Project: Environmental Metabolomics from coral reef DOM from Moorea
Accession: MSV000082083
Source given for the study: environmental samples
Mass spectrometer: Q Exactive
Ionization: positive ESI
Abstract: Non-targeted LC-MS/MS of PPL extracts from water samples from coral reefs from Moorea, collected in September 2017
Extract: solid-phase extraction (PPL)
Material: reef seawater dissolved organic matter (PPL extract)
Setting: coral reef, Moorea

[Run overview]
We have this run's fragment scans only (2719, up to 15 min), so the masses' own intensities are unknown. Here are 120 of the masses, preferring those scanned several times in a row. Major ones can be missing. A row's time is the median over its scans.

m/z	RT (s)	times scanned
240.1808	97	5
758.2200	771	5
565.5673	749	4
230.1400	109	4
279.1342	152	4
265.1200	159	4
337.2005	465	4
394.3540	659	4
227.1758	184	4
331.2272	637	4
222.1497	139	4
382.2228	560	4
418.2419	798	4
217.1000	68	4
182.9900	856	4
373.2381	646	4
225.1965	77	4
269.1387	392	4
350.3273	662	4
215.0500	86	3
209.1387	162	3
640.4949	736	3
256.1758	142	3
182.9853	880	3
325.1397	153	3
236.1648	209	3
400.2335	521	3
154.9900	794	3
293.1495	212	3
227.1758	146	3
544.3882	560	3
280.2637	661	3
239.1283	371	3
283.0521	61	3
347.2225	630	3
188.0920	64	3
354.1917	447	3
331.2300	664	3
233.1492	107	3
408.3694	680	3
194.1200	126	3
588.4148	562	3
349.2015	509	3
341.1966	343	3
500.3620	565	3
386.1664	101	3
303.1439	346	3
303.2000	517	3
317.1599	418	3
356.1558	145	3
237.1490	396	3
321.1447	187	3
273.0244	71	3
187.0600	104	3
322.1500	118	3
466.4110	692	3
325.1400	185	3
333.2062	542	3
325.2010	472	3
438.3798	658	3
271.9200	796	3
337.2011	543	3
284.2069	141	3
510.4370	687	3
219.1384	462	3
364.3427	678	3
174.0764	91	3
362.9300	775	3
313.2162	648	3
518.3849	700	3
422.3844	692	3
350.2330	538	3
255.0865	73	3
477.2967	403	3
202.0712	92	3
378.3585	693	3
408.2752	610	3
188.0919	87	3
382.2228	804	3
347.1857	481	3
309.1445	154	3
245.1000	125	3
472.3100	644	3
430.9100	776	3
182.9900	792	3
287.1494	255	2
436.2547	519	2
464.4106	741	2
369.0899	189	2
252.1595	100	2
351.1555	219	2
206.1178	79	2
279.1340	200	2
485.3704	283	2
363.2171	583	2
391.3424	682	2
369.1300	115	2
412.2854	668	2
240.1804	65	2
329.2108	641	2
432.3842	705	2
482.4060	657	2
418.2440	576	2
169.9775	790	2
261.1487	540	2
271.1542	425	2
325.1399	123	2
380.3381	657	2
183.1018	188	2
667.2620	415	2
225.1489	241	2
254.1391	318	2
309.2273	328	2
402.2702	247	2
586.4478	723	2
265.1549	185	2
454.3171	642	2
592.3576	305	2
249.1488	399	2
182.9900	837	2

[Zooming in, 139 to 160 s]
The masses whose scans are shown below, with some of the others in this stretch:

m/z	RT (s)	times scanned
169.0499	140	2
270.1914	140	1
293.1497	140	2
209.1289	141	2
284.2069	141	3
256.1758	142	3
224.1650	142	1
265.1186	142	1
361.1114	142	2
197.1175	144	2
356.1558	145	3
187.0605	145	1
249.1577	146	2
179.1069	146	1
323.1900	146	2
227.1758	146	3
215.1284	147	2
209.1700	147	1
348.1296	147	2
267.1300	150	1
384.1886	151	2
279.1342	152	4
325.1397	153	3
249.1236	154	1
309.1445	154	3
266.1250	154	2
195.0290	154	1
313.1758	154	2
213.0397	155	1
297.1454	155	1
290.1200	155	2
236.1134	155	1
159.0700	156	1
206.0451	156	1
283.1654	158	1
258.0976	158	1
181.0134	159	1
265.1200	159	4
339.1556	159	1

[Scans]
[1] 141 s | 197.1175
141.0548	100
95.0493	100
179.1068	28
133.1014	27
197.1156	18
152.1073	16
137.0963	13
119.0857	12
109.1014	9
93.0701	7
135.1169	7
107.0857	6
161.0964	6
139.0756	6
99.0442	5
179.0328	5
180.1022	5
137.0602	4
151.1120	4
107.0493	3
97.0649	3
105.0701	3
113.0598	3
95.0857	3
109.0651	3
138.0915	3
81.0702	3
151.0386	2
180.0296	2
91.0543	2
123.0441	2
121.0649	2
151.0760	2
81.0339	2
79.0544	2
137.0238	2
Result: The ion is C11H17O3+. Estimated probability 1.00.
Fragment ions: m/z 93.0701 C7H9+ | m/z 95.0493 C6H7O+ | m/z 99.0442 C5H7O2+ | m/z 107.0857 C8H11+ | m/z 109.1014 C8H13+ | m/z 119.0857 C9H11+ | m/z 133.1014 C10H13+ | m/z 135.1169 C10H15+ | m/z 137.0963 C9H13O+ | m/z 139.0756 C8H11O2+ | m/z 141.0548 C7H9O3+ | m/z 161.0964 C11H13O+ | m/z 179.1068 C11H15O2+ | m/z 197.1156 C11H17O3+ (precursor)

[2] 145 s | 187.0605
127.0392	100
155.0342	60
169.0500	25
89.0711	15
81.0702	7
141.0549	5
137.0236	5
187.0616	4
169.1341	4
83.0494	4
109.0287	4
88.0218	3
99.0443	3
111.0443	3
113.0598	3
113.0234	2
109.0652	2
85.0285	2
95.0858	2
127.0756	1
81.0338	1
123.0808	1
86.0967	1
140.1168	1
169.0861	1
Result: C8H11O5+; most likely C8H10O5 as [M+H]+. No structure assigned. Estimated probability 0.93.
Candidates for C8H10O5 [M+H]+, with the chance of each: 5,6-dimethoxybenzene-1,2,4-triol, COc1c(O)cc(O)c(O)c1OC: 0.08 | 3,6-dimethoxybenzene-1,2,4-triol, COc1cc(O)c(OC)c(O)c1O (in silico): 0.07 | 2,4-dimethoxybenzene-1,3,5-triol, COc1c(O)cc(O)c(OC)c1O: 0.04 | 4R-Talactone B, COC(=O)CC1=C(O)C(=O)OC1C: 0.04 | none of these: 0.77
Fragment ions: m/z 81.0702 C6H9+ | m/z 83.0494 C5H7O+ | m/z 127.0392 C6H7O3+ | m/z 137.0236 C7H5O3+ | m/z 141.0549 C7H9O3+ | m/z 155.0342 C7H7O4+ | m/z 169.0500 C8H9O4+ | m/z 187.0616 C8H11O5+ (precursor)

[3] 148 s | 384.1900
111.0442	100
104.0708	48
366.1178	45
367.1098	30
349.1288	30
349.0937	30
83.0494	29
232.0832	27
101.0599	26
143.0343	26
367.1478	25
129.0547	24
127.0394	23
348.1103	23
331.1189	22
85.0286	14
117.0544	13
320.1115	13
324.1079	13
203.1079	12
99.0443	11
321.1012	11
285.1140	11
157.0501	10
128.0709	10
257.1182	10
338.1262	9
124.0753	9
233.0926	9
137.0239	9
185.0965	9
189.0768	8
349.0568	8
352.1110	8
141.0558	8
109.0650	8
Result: Fragments with one fitting formula: 157.0501 C7H9O4+, 143.0343 C6H7O4+, 129.0547 C6H9O3+, 128.0709 C6H10NO2+, 127.0394 C6H7O3+, 117.0544 C5H9O3+, 111.0442 C6H7O2+, 109.0650 C7H9O+, 104.0708 C4H10NO2+, 101.0599 C5H9O2+, 99.0443 C5H7O2+, 85.0286 C4H5O2+, 83.0494 C5H7O+.

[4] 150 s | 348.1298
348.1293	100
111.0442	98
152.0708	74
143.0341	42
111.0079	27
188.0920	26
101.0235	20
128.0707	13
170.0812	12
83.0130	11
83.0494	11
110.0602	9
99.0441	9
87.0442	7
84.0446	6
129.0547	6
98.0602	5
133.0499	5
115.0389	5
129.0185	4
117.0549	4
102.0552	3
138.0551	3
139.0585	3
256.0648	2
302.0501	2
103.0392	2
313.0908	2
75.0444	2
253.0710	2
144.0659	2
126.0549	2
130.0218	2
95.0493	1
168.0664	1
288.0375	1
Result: Ion formula probably C14H22NO9+. Estimated probability 0.89.
Fragment ions: m/z 83.0130 C4H3O2+ | m/z 83.0494 C5H7O+ | m/z 84.0446 C4H6NO+ | m/z 87.0442 C4H7O2+ | m/z 98.0602 C5H8NO+ | m/z 99.0441 C5H7O2+ | m/z 101.0235 C4H5O3+ | m/z 110.0602 C6H8NO+ | m/z 111.0079 C5H3O3+ | m/z 111.0442 C6H7O2+ | m/z 115.0389 C5H7O3+ | m/z 117.0549 C5H9O3+ | m/z 128.0707 C6H10NO2+ | m/z 129.0185 C5H5O4+ | m/z 129.0547 C6H9O3+ | m/z 133.0499 C5H9O4+ | m/z 143.0341 C6H7O4+ | m/z 152.0708 C8H10NO2+ | m/z 170.0812 C8H12NO3+ | m/z 188.0920 C8H14NO4+ | m/z 348.1293 C14H22NO9+ (precursor)

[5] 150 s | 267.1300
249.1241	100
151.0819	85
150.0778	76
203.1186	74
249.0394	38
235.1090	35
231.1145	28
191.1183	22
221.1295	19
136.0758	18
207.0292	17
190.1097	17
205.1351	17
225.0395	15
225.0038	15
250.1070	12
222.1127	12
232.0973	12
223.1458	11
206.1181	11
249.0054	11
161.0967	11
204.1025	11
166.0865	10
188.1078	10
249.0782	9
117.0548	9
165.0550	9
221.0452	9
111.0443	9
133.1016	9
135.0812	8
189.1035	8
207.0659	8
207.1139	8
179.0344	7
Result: Likely calcium adduct ion: CaC10H27O3S+. Estimated probability 0.52.

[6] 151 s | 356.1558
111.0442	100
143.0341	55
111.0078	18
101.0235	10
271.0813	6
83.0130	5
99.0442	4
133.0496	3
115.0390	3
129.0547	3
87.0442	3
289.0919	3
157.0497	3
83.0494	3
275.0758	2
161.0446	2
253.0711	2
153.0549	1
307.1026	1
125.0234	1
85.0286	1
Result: C13H26NO10+; most likely C13H22O10 as [M+NH4]+. No structure assigned. Estimated probability 0.99.
Fragment ions: m/z 83.0130 C4H3O2+ | m/z 99.0442 C5H7O2+ | m/z 101.0235 C4H5O3+ | m/z 111.0078 C5H3O3+ | m/z 111.0442 C6H7O2+ | m/z 143.0341 C6H7O4+ | m/z 271.0813 C12H15O7+

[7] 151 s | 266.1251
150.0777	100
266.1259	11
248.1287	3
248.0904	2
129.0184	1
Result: C11H16N5O3+; most likely C11H15N5O3 as [M+H]+. No structure assigned. Estimated probability 0.98.
Fragment ions: m/z 150.0777 C6H8N5+ | m/z 266.1259 C11H16N5O3+ (precursor)

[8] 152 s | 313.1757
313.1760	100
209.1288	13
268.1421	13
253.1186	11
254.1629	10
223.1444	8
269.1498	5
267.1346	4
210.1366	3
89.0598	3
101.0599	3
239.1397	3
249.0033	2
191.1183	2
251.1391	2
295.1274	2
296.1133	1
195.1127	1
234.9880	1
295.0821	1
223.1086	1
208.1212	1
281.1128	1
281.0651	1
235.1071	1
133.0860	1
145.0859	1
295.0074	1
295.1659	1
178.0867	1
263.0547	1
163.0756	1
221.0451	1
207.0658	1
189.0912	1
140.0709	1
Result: Ion formula probably C15H25N2O5+. Estimated probability 0.75.
Fragment ions: m/z 89.0598 C4H9O2+ | m/z 101.0599 C5H9O2+ | m/z 133.0860 C6H13O3+ | m/z 140.0709 C7H10NO2+ | m/z 145.0859 C7H13O3+ | m/z 163.0756 C10H11O2+ | m/z 178.0867 C10H12NO2+ | m/z 189.0912 C12H13O2+ | m/z 191.1183 C11H15N2O+ | m/z 195.1127 C10H15N2O2+ | m/z 209.1288 C11H17N2O2+ | m/z 210.1366 C11H18N2O2+• | m/z 223.1086 C11H15N2O3+ | m/z 223.1444 C12H19N2O2+ | m/z 235.1071 C12H15N2O3+ | m/z 239.1397 C12H19N2O3+ | m/z 251.1391 C13H19N2O3+ | m/z 253.1186 C12H17N2O4+ | m/z 254.1629 C13H22N2O3+• | m/z 267.1346 C13H19N2O4+ | m/z 268.1421 C13H20N2O4+• | m/z 269.1498 C13H21N2O4+ | m/z 295.1659 C15H23N2O4+ | m/z 313.1760 C15H25N2O5+ (precursor)

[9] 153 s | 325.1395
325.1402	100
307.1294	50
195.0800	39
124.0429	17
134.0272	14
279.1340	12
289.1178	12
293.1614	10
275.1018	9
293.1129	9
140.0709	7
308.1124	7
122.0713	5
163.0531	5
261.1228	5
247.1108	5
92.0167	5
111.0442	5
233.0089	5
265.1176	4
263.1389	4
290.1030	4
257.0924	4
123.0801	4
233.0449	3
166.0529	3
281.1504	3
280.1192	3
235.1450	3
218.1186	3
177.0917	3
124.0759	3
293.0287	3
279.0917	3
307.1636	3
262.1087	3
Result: C15H21N2O6+; most likely C15H20N2O6 as [M+H]+. No structure assigned. Estimated probability 0.86.
Fragment ions: m/z 111.0442 C6H7O2+ | m/z 123.0801 C8H11O+ | m/z 124.0759 C7H10NO+ | m/z 140.0709 C7H10NO2+ | m/z 177.0917 C11H13O2+ | m/z 195.0800 C14H11O+ | m/z 218.1186 C13H16NO2+ | m/z 233.0449 C12H9O5+ | m/z 235.1450 C13H19N2O2+ | m/z 257.0924 C14H13N2O3+ | m/z 261.1228 C14H17N2O3+ | m/z 262.1087 C14H16NO4+ | m/z 263.1389 C14H19N2O3+ | m/z 265.1176 C13H17N2O4+ | m/z 279.1340 C14H19N2O4+ | m/z 280.1192 C14H18NO5+ | m/z 281.1504 C14H21N2O4+ | m/z 289.1178 C15H17N2O4+ | m/z 290.1030 C15H16NO5+ | m/z 293.1129 C14H17N2O5+ | m/z 307.1294 C15H19N2O5+ | m/z 308.1124 C15H18NO6+ | m/z 325.1402 C15H21N2O6+ (precursor)

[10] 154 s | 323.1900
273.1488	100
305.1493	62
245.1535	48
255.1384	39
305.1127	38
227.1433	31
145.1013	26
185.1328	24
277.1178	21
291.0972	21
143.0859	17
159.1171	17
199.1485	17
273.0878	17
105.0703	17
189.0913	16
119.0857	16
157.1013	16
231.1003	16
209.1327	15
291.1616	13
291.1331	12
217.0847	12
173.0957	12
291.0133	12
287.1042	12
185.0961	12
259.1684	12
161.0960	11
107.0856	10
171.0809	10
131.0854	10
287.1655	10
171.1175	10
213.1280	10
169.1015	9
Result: Fragments with one fitting formula: 171.1175 C13H15+, 159.1171 C12H15+, 157.1013 C12H13+, 145.1013 C11H13+, 143.0859 C11H11+, 131.0854 C10H11+, 119.0857 C9H11+, 107.0856 C8H11+, 105.0703 C8H9+.

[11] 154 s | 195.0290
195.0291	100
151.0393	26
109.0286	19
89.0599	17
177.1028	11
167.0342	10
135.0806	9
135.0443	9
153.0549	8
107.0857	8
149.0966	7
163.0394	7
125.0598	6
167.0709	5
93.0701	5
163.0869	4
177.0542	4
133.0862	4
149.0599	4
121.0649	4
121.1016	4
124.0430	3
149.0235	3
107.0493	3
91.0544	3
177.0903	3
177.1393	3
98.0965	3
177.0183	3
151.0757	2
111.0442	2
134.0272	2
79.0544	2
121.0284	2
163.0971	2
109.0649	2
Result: The ion is C9H7O5+.

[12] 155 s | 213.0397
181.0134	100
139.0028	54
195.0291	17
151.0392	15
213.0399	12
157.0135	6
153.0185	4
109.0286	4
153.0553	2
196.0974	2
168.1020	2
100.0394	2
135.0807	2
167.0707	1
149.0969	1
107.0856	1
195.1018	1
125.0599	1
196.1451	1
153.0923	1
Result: The ion is C9H9O6+. Estimated probability 1.00.
Fragment ions: m/z 151.0392 C8H7O3+ | m/z 153.0185 C7H5O4+ | m/z 157.0135 C6H5O5+ | m/z 181.0134 C8H5O5+ | m/z 195.0291 C9H7O5+ | m/z 213.0399 C9H9O6+ (precursor)

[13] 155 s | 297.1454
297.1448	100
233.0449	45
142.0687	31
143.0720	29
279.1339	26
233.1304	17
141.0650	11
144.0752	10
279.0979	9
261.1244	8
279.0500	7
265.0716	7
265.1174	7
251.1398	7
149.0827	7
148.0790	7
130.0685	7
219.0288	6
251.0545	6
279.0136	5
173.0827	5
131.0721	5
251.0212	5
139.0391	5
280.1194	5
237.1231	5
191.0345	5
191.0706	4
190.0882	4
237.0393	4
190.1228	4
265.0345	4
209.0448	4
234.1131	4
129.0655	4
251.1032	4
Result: Ion formula probably C14H21N2O5+. This scan alone may not settle the call.

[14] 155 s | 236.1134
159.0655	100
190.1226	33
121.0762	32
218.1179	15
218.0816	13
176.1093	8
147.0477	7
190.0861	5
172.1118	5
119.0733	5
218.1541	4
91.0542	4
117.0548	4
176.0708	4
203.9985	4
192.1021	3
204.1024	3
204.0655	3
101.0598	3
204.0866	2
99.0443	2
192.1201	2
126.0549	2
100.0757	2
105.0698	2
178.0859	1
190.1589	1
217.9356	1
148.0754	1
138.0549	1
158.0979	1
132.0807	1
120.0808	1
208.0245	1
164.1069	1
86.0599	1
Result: Likely triacetin, CC(=O)OCC(COC(C)=O)OC(C)=O (C9H14O6, [M+NH4]+). Estimated probability 0.77.
Candidates for C9H14O6 [M+NH4]+, with the chance of each: triacetin, CC(=O)OCC(COC(C)=O)OC(C)=O: 0.77 | 1,1-diacetyloxypropan-2-yl acetate, CC(=O)OC(C)C(OC(C)=O)OC(C)=O: 0.04 | none of these: 0.19
Fragment ions: m/z 91.0542 C7H7+ | m/z 117.0548 C5H9O3+ | m/z 159.0655 C7H11O4+

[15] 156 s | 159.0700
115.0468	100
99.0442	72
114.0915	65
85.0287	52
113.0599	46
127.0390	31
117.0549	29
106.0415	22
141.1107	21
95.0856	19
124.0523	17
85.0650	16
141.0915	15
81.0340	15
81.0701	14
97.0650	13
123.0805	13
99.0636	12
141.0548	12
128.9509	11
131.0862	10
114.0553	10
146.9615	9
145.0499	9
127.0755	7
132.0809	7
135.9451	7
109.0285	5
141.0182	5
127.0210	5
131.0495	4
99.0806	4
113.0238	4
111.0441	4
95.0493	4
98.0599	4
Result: Reads as inorganic or metal-containing ion. This scan alone may not settle the call. Estimated probability 0.78.

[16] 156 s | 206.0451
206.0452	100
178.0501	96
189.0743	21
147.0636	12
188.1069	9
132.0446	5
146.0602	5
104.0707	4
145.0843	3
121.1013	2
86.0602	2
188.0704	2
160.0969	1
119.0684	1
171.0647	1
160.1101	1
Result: Likely xanthurenic acid, O=C(O)c1cc(O)c2cccc(O)c2n1 (C10H7NO4, [M+H]+). Estimated probability 0.72.
Candidates for C10H7NO4 [M+H]+, with the chance of each: xanthurenic acid, O=C(O)c1cc(O)c2cccc(O)c2n1: 0.72 | none of these: 0.28
Fragment ions: m/z 132.0446 C8H6NO+ | m/z 178.0501 C9H8NO3+ | m/z 206.0452 C10H8NO4+ (precursor)

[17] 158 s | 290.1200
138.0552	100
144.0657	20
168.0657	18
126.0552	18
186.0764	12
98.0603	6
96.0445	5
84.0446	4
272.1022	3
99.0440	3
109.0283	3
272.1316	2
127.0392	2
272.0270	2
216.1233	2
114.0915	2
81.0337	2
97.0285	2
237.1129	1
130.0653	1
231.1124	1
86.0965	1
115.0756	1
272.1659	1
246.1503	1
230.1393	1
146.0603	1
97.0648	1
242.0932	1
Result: Fragments with one fitting formula: 138.0552 C7H8NO2+, 126.0552 C6H8NO2+, 98.0603 C5H8NO+, 96.0445 C5H6NO+.

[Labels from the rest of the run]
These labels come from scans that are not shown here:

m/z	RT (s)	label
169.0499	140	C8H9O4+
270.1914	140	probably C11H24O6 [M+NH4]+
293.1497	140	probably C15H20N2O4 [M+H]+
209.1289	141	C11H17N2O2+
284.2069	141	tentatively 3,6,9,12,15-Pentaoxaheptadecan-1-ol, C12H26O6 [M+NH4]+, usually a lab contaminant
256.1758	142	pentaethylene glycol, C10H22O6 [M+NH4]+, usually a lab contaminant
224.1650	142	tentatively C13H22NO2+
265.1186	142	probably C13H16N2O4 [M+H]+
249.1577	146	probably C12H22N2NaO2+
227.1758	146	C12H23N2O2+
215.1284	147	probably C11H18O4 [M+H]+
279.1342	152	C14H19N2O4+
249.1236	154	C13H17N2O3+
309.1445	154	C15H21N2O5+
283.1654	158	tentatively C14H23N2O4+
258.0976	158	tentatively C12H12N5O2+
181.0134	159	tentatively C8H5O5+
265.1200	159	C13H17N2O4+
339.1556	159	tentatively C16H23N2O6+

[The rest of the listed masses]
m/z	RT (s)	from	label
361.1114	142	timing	probably [M+Na]+ of the molecule that gives 356.1558 (C13H22O10)
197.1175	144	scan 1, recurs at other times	C11H17O3+ (perhaps background, or a peak's tail)
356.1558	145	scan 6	probably C13H22O10 [M+NH4]+
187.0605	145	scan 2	probably C8H10O5 [M+H]+
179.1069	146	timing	probably [M+H-2H2O]+ of the molecule that gives 215.1284 (C11H18O4)
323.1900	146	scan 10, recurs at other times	no label (perhaps background, or a peak's tail)
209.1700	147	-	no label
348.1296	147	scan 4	tentatively C14H22NO9+
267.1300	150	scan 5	probably a calcium adduct ion
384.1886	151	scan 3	no label
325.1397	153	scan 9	probably C15H20N2O6 [M+H]+
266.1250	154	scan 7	probably C11H15N5O3 [M+H]+
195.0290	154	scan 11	probably C9H7O5+
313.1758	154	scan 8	tentatively C15H25N2O5+
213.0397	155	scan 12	C9H9O6+
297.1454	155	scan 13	tentatively C14H21N2O5+
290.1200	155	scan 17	no label
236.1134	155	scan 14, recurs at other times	likely triacetin, C9H14O6 [M+NH4]+ (perhaps background, or a peak's tail)
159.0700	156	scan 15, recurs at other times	probably an inorganic or metal-containing ion (perhaps background, or a peak's tail)
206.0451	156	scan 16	likely xanthurenic acid, C10H7NO4 [M+H]+

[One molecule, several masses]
- At 145 s, 2 masses probably come from one molecule, C13H22O10: 356.1558 [M+NH4]+ and 361.1114 [M+Na]+.
- At 147 s, 2 masses probably come from one molecule, C11H18O4: 215.1284 [M+H]+ and 179.1069 [M+H-2H2O]+.